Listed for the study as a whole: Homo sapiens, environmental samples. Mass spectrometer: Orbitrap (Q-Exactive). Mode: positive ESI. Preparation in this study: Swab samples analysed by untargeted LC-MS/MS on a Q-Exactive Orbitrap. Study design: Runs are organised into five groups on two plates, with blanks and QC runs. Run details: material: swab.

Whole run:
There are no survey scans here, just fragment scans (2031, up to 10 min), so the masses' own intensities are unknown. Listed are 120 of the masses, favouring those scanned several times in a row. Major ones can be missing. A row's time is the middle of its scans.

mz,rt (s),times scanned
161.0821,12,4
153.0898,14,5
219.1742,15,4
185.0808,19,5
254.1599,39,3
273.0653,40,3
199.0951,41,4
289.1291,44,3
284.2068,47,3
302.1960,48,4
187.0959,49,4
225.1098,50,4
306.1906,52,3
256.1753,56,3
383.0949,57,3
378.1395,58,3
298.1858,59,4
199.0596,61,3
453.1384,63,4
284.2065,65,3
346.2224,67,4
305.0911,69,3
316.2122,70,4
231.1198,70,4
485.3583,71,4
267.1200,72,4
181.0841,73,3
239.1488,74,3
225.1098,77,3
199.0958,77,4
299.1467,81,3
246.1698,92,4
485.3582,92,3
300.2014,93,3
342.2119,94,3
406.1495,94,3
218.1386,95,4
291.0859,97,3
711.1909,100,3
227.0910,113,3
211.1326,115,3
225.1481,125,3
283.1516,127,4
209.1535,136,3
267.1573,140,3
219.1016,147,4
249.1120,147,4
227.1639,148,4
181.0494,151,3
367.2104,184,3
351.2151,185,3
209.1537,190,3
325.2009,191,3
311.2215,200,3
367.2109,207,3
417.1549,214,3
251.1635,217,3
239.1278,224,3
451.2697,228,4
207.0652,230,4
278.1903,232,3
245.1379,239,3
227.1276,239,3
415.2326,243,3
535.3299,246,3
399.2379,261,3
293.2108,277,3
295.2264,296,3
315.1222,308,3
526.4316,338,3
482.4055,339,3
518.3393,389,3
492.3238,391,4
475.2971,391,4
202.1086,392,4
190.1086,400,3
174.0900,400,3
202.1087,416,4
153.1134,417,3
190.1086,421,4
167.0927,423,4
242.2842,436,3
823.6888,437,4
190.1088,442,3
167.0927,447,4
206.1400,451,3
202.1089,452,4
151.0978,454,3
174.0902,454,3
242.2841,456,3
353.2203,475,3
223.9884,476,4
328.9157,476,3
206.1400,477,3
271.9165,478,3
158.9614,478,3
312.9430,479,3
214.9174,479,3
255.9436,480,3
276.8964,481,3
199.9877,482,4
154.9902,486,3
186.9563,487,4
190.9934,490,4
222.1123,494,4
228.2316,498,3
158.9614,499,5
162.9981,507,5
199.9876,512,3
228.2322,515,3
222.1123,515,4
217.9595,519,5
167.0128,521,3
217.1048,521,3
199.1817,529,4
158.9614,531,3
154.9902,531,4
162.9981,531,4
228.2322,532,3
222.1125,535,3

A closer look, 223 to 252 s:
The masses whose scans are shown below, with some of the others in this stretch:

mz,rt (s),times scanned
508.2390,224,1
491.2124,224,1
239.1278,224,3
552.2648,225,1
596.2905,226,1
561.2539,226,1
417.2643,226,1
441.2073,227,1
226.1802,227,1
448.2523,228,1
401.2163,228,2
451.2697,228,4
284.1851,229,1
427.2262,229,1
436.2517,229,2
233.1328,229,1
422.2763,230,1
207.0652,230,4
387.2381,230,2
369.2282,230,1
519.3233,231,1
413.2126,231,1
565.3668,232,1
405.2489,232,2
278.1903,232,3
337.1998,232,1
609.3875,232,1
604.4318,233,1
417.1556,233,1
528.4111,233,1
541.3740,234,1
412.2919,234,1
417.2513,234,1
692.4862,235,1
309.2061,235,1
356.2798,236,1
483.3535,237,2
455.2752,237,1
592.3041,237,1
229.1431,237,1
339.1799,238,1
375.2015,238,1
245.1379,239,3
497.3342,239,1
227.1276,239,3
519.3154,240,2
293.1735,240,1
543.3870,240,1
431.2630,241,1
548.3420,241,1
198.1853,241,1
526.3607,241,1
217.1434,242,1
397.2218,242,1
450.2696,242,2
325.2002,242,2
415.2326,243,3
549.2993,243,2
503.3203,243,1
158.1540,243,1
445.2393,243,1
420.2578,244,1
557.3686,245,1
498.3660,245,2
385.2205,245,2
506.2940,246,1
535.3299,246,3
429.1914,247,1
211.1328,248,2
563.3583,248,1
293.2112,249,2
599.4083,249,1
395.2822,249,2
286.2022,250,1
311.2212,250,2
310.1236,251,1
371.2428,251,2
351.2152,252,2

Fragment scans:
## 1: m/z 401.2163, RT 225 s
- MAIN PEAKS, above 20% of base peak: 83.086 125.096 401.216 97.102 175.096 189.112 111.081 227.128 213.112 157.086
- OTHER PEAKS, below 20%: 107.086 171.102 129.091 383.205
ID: Ion formula probably C20H33O8+.
Peak formulas, by exact mass:
83.086 C6H11+
97.102 C7H13+
107.086 C8H11+
111.081 C7H11O+
129.091 C7H13O2+
157.086 C8H13O3+
171.102 C9H15O3+
175.096 C8H15O4+
189.112 C9H17O4+
213.112 C11H17O4+ (loss of C9H16O4)
227.128 C12H19O4+ (loss of C8H14O4)
383.205 C20H31O7+ (loss of H2O)
401.216 C20H33O8+ (precursor)

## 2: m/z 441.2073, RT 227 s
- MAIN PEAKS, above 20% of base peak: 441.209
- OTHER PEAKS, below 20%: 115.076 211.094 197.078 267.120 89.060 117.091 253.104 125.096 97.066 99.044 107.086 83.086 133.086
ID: Ion formula probably C20H34NaO9+.
Peak formulas, by exact mass:
83.086 C6H11+
89.060 C4H9O2+
99.044 C5H7O2+
107.086 C8H11+
115.076 C6H11O2+
117.091 C6H13O2+
197.078 C8H14NaO4+
211.094 C9H16NaO4+
253.104 C11H18NaO5+ (loss of C9H16O4)
267.120 C12H20NaO5+ (loss of C8H14O4)
441.209 C20H34NaO9+ (precursor)

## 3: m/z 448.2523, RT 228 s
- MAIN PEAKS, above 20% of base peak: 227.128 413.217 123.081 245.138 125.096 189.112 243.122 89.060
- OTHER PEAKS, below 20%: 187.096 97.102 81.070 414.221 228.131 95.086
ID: Ion formula probably C21H38NO9+.
Peak formulas, by exact mass:
81.070 C6H9+
89.060 C4H9O2+
95.086 C7H11+
97.102 C7H13+
187.096 C9H15O4+
189.112 C9H17O4+
227.128 C12H19O4+
243.122 C12H19O5+
245.138 C12H21O5+
413.217 C21H33O8+ (loss of H2O + NH3)

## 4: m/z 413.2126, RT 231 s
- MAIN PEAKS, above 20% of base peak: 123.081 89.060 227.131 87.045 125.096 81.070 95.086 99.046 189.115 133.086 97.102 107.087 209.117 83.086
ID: By mass alone: 97.102 C7H13+, 95.086 C7H11+, 89.060 C4H9O2+, 87.045 C4H7O2+, 83.086 C6H11+, 81.070 C6H9+.

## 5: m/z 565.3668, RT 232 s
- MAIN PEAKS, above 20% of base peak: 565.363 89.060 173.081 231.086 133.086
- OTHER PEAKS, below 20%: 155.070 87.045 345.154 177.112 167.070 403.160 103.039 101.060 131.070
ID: By mass alone: 103.039 C4H7O3+, 101.060 C5H9O2+, 89.060 C4H9O2+, 87.045 C4H7O2+.

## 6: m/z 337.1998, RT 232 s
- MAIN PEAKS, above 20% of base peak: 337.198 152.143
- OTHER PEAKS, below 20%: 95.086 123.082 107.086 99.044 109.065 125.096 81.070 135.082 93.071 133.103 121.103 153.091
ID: By mass alone: 152.143 C10H18N+, 109.065 C7H9O+, 107.086 C8H11+, 99.044 C5H7O2+, 95.086 C7H11+, 81.070 C6H9+.

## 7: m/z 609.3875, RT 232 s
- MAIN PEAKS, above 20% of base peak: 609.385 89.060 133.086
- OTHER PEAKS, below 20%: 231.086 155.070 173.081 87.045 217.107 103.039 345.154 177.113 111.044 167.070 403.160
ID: By mass alone: 111.044 C6H7O2+, 103.039 C4H7O3+, 89.060 C4H9O2+, 87.045 C4H7O2+.

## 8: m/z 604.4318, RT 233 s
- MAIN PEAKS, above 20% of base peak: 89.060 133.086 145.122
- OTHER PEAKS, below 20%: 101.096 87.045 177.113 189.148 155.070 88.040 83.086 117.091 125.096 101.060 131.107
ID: By mass alone: 131.107 C7H15O2+, 117.091 C6H13O2+, 101.096 C6H13O+, 101.060 C5H9O2+, 89.060 C4H9O2+, 88.040 C3H6NO2+, 87.045 C4H7O2+, 83.086 C6H11+. Candidate ion formulas, none certain: C32H63NO7P+ 0.27.

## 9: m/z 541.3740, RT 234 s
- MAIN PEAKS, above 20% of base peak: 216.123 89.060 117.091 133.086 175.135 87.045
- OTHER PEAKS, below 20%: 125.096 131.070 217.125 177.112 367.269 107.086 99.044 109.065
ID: Ion formula probably C30H53O8+. Another ion of the same compound would help confirm this.
Peak formulas, by exact mass:
87.045 C4H7O2+
99.044 C5H7O2+
107.086 C8H11+
109.065 C7H9O+
117.091 C6H13O2+
131.070 C6H11O3+
367.269 C18H39O7+ (loss of C12H14O)

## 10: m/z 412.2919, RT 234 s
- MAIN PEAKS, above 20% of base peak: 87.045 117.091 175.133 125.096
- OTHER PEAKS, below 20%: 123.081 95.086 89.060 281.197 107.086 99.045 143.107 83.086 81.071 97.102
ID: Ion formula probably C19H42NO8+. This scan alone may not settle the call.
Peak formulas, by exact mass:
81.071 C6H9+
83.086 C6H11+
87.045 C4H7O2+
89.060 C4H9O2+
95.086 C7H11+
97.102 C7H13+
99.045 C5H7O2+
107.086 C8H11+
117.091 C6H13O2+
143.107 C8H15O2+
175.133 C9H19O3+
281.197 C13H29O6+ (loss of C6H13NO2)

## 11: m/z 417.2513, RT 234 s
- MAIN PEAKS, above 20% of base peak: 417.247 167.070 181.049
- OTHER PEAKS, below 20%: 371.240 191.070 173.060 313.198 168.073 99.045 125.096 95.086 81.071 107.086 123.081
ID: By mass alone: 107.086 C8H11+, 99.045 C5H7O2+, 95.086 C7H11+, 81.071 C6H9+.

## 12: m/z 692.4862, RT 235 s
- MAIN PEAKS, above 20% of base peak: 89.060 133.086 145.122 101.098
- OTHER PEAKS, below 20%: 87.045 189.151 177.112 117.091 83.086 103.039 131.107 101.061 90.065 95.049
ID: Candidate ion formulas, none certain: C36H71NO9P+ 0.58. Top candidate: [M+H]+ of C36H70NO9P. Assuming C36H71NO9P+: peaks explained: 145.122 C8H17O2+, 131.107 C7H15O2+, 117.091 C6H13O2+, 103.039 C4H7O3+, 95.049 C6H7O+, 87.045 C4H7O2+, 83.086 C6H11+.

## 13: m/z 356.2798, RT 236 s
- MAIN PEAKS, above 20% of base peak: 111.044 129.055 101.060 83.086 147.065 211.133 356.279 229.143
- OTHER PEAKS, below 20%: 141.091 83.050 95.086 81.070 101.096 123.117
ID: Ion formula probably C20H38NO4+. This scan alone may not settle the call.
Peak formulas, by exact mass:
81.070 C6H9+
83.050 C5H7O+
83.086 C6H11+
95.086 C7H11+
101.060 C5H9O2+
101.096 C6H13O+
111.044 C6H7O2+
123.117 C9H15+
129.055 C6H9O3+
141.091 C8H13O2+
147.065 C6H11O4+
211.133 C12H19O3+ (loss of C8H19NO)
229.143 C12H21O4+ (loss of C8H17N)
356.279 C20H38NO4+ (precursor)

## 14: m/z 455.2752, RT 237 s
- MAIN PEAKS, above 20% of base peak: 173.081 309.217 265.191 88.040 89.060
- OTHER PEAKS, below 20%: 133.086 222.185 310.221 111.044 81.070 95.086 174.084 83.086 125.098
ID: Neutral losses: C6H10O4 to 309.217. By mass alone: 111.044 C6H7O2+, 95.086 C7H11+, 89.060 C4H9O2+, 88.040 C3H6NO2+, 83.086 C6H11+, 81.070 C6H9+. Candidate ion formulas, none certain: C23H39N2O7+ 0.32.

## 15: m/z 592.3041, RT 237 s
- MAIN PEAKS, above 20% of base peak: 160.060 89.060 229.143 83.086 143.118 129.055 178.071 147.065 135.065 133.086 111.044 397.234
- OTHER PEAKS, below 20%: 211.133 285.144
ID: By mass alone: 129.055 C6H9O3+, 111.044 C6H7O2+, 89.060 C4H9O2+, 83.086 C6H11+.

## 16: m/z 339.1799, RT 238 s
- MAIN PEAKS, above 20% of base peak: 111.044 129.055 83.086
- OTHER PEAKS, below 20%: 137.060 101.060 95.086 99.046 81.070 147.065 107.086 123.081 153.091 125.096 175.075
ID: Ion formula probably C18H27O6+.
Peak formulas, by exact mass:
81.070 C6H9+
83.086 C6H11+
95.086 C7H11+
101.060 C5H9O2+
107.086 C8H11+
111.044 C6H7O2+
129.055 C6H9O3+
137.060 C8H9O2+
147.065 C6H11O4+ (loss of C12H16O2)
153.091 C9H13O2+ (loss of C9H14O4)
175.075 C11H11O2+ (loss of C7H16O4)

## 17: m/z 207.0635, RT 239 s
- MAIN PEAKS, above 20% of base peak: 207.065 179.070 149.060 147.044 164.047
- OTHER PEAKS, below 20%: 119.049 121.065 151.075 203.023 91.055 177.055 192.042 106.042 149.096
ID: By mass alone: 121.065 C8H9O+, 91.055 C7H7+.

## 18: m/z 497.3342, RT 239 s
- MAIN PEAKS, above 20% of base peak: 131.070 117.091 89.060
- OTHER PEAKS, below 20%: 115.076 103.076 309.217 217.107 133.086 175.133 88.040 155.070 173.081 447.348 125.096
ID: Ion formula probably C24H49O10+. This scan alone may not settle the call.
Ranked candidates for C24H48O10 [M+H]+:
0.06 CC(O)COC(C)COC(C)COC(C)COC(C)COC(C)COC(C)COC(C)C(=O)O (in silico)
0.04 CC(O)COC(C)COC(C)COC(C)C(=O)OC(C)COC(C)COC(C)COC(C)CO
0.90 something else
Peak formulas, by exact mass:
89.060 C4H9O2+
103.076 C5H11O2+
115.076 C6H11O2+
117.091 C6H13O2+
131.070 C6H11O3+
155.070 C8H11O3+
173.081 C8H13O4+
175.133 C9H19O3+
217.107 C10H17O5+

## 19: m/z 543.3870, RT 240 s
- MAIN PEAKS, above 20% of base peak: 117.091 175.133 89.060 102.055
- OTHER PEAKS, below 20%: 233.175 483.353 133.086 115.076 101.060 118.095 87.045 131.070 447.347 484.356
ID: By mass alone: 117.091 C6H13O2+, 115.076 C6H11O2+, 102.055 C4H8NO2+, 101.060 C5H9O2+, 89.060 C4H9O2+, 87.045 C4H7O2+.

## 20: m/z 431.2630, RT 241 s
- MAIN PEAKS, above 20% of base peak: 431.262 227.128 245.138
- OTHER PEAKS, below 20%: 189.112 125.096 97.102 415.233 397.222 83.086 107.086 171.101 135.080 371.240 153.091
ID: Candidate ion formulas, none certain: C22H39O8+ 0.75. Top candidate: [M+H]+ of C22H38O8. Assuming C22H39O8+: peaks explained: 415.233 C21H35O8+, 397.222 C21H33O7+, 245.138 C12H21O5+, 227.128 C12H19O4+, 189.112 C9H17O4+, 171.101 C9H15O3+, 153.091 C9H13O2+, 135.080 C9H11O+, 107.086 C8H11+, 97.102 C7H13+, 83.086 C6H11+.

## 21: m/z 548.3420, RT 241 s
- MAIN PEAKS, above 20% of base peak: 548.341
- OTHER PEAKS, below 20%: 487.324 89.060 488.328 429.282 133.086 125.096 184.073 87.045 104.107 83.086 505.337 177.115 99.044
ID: Neutral losses: HNCO to 505.337. By mass alone: 104.107 C5H14NO+, 99.044 C5H7O2+, 89.060 C4H9O2+, 87.045 C4H7O2+, 83.086 C6H11+.

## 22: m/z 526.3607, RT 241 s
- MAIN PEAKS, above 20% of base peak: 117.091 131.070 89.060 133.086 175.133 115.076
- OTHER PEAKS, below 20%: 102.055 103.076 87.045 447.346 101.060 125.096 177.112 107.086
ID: By mass alone: 117.091 C6H13O2+, 115.076 C6H11O2+, 107.086 C8H11+, 103.076 C5H11O2+, 102.055 C4H8NO2+, 101.060 C5H9O2+, 89.060 C4H9O2+, 87.045 C4H7O2+.

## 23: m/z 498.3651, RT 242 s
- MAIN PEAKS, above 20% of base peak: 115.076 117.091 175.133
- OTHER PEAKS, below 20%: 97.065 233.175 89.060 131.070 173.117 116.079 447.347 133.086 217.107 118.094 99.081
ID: Likely formula C24H48O9 ([M+NH4]+, ion C24H52NO9+).
Peak formulas, by exact mass:
89.060 C4H9O2+
97.065 C6H9O+
99.081 C6H11O+
115.076 C6H11O2+
117.091 C6H13O2+
131.070 C6H11O3+
173.117 C9H17O3+
175.133 C9H19O3+
217.107 C10H17O5+
233.175 C12H25O4+

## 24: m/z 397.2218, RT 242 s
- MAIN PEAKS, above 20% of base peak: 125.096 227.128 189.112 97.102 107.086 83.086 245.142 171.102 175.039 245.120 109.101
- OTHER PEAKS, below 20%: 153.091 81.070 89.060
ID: Candidate ion formulas, none certain: C21H33O7+ 0.68. Top candidate: [M+H]+ of C21H32O7. Assuming C21H33O7+: fragments: 227.128 C12H19O4+, 189.112 C9H17O4+, 175.039 C10H7O3+, 171.102 C9H15O3+, 153.091 C9H13O2+, 109.101 C8H13+, 107.086 C8H11+, 97.102 C7H13+, 89.060 C4H9O2+, 83.086 C6H11+, 81.070 C6H9+.

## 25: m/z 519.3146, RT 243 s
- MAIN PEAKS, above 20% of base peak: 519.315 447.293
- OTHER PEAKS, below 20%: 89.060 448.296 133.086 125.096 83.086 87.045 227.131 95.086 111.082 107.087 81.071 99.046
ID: Likely formula C24H48O10 ([M+Na]+, ion C24H48NaO10+). This scan alone may not settle the call.
Ranked candidates for C24H48O10 [M+Na]+:
0.16 CC(O)COC(C)COC(C)COC(C)COC(C)COC(C)COC(C)COCCC(=O)O
0.03 CC(O)COC(C)COC(C)COC(C)COC(C)COC(C)COC(C)COC(C)C(=O)O (in silico)
0.81 something else
Peak formulas, by exact mass:
81.071 C6H9+
83.086 C6H11+
87.045 C4H7O2+
89.060 C4H9O2+
95.086 C7H11+
447.293 C21H44NaO8+ (loss of C3H4O2)
519.315 C24H48NaO10+ (precursor)

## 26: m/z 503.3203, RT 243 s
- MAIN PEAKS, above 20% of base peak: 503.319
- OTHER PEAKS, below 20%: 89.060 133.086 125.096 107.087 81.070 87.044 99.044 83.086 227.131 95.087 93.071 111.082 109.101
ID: Comes out with scan 23, and together they fit one molecule, C24H48O9, as [M+NH4]+ there and [M+Na]+ here. So this ion is probably C24H48NaO9+.
Peak formulas, by exact mass:
81.070 C6H9+
83.086 C6H11+
87.044 C4H7O2+
89.060 C4H9O2+
99.044 C5H7O2+
109.101 C8H13+
503.319 C24H48NaO9+ (precursor)

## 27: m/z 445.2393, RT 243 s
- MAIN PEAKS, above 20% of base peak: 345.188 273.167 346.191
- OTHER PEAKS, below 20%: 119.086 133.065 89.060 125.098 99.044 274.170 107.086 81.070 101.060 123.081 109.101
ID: By mass alone: 119.086 C9H11+, 107.086 C8H11+, 99.044 C5H7O2+, 89.060 C4H9O2+.

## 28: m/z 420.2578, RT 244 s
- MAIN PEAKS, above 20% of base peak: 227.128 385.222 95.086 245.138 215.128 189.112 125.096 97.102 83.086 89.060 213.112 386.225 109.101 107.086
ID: Ion formula probably C20H38NO8+.
Peak formulas, by exact mass:
83.086 C6H11+
89.060 C4H9O2+
95.086 C7H11+
97.102 C7H13+
107.086 C8H11+
109.101 C8H13+
189.112 C9H17O4+
213.112 C11H17O4+
215.128 C11H19O4+
227.128 C12H19O4+ (loss of C8H19NO4)
245.138 C12H21O5+ (loss of C8H17NO3)
385.222 C20H33O7+ (loss of H2O + NH3)

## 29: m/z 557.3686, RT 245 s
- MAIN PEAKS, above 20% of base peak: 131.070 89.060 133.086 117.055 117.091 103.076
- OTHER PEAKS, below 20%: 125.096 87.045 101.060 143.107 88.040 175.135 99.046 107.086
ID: By mass alone: 143.107 C8H15O2+, 117.091 C6H13O2+, 117.055 C5H9O3+, 107.086 C8H11+, 103.076 C5H11O2+, 101.060 C5H9O2+, 89.060 C4H9O2+, 88.040 C3H6NO2+, 87.045 C4H7O2+.

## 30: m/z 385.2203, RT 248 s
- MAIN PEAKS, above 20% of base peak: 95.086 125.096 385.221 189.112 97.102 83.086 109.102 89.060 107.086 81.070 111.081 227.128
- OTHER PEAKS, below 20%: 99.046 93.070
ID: By mass alone: 111.081 C7H11O+, 109.102 C8H13+, 107.086 C8H11+, 97.102 C7H13+, 95.086 C7H11+, 93.070 C7H9+, 89.060 C4H9O2+, 83.086 C6H11+, 81.070 C6H9+. Candidate ion formulas, none certain: C20H33O7+ 0.16.

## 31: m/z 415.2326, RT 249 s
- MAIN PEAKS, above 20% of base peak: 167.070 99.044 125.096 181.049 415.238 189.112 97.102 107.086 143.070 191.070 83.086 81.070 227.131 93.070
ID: Ion formula probably C21H35O8+. This scan alone may not settle the call.
Peak formulas, by exact mass:
81.070 C6H9+
83.086 C6H11+
93.070 C7H9+
97.102 C7H13+
99.044 C5H7O2+
107.086 C8H11+
143.070 C7H11O3+
167.070 C9H11O3+
181.049 C9H9O4+
189.112 C9H17O4+
191.070 C11H11O3+
415.238 C21H35O8+ (precursor)

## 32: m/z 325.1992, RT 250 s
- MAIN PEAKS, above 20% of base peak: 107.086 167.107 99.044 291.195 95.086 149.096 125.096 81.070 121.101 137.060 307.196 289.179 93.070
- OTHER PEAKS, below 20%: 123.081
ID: A weak lead: FA 18:4;O3, C18H28O5, [M+H]+.
Peak formulas, by exact mass:
81.070 C6H9+
93.070 C7H9+
95.086 C7H11+
99.044 C5H7O2+
107.086 C8H11+
121.101 C9H13+
137.060 C8H9O2+ (loss of C10H20O3)
149.096 C10H13O+ (loss of C8H16O4)
167.107 C10H15O2+ (loss of C8H14O3)
289.179 C18H25O3+ (loss of 2 H2O)

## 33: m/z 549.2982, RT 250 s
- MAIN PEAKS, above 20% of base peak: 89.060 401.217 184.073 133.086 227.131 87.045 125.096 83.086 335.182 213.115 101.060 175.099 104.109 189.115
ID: By mass alone: 101.060 C5H9O2+, 89.060 C4H9O2+, 87.045 C4H7O2+, 83.086 C6H11+.

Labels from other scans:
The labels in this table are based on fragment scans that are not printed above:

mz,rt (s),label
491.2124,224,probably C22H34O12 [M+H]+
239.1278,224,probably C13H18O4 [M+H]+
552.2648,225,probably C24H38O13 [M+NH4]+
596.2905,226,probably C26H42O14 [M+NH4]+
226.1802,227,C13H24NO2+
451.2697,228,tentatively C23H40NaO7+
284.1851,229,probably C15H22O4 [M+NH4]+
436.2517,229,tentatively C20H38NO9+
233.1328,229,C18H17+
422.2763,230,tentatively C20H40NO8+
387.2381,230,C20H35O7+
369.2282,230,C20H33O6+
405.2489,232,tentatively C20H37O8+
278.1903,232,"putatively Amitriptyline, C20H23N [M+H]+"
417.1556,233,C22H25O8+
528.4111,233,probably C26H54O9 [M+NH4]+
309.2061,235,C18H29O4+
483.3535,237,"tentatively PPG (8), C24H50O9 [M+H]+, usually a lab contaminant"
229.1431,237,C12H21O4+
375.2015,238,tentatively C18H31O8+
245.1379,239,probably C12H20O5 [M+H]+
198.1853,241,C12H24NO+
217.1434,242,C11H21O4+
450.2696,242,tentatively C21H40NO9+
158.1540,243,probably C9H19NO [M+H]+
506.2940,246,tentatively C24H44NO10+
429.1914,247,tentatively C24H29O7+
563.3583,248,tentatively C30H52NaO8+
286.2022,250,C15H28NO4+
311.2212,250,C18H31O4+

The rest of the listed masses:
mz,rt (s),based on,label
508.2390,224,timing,probably [M+NH4]+ of the molecule that gives 491.2124 (C22H34O12)
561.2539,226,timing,probably [M+H-H2O]+ of the molecule that gives 596.2905 (C26H42O14)
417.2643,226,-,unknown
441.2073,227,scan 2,tentatively C20H34NaO9+
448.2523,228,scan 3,tentatively C21H38NO9+
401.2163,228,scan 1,tentatively C20H33O8+
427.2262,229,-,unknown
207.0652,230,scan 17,unknown
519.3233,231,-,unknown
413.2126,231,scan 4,unknown
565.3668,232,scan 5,unknown
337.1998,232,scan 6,unknown
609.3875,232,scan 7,unknown
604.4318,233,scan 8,unknown
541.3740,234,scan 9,tentatively C30H53O8+
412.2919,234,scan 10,tentatively C19H42NO8+
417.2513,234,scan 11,unknown
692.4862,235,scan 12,unknown
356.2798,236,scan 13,tentatively C20H38NO4+
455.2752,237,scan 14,unknown
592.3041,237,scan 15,unknown
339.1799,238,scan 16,tentatively C18H27O6+
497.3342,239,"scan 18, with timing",probably [M+H]+ of the molecule that gives 519.3154 (C24H48O10)
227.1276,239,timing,probably [M+H-H2O]+ of the molecule that gives 245.1379 (C12H20O5)
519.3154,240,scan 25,probably C24H48O10 [M+Na]+
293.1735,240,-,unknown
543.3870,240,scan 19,unknown
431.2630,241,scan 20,unknown
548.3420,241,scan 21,unknown
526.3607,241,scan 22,unknown
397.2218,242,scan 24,unknown
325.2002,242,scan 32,"tentatively FA 18:4;O3, C18H28O5 [M+H]+"
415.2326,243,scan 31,tentatively C21H35O8+
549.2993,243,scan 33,unknown
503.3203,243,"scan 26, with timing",probably [M+Na]+ of the molecule that gives 498.3660 (C24H48O9)
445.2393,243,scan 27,unknown
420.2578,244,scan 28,tentatively C20H38NO8+
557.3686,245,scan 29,unknown
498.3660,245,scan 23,probably C24H48O9 [M+NH4]+
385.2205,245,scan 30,unknown
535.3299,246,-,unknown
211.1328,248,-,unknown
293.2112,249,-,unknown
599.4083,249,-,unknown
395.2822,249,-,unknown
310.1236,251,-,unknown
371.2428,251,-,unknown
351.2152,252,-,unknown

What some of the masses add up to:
- At 224 s, 2 masses probably come from one molecule, C22H34O12: 491.2124 [M+H]+ and 508.2390 [M+NH4]+.
- At 226 s, 2 masses probably come from one molecule, C26H42O14: 596.2905 [M+NH4]+ and 561.2539 [M+H-H2O]+.
- At 239 s, 2 masses probably come from one molecule, C12H20O5: 245.1379 [M+H]+ and 227.1276 [M+H-H2O]+.
- At 240 s, 2 masses probably come from one molecule, C24H48O10: 519.3154 [M+Na]+ and 497.3342 [M+H]+.
- At 245 s, 2 masses probably come from one molecule, C24H48O9: 498.3660 [M+NH4]+ and 503.3203 [M+Na]+.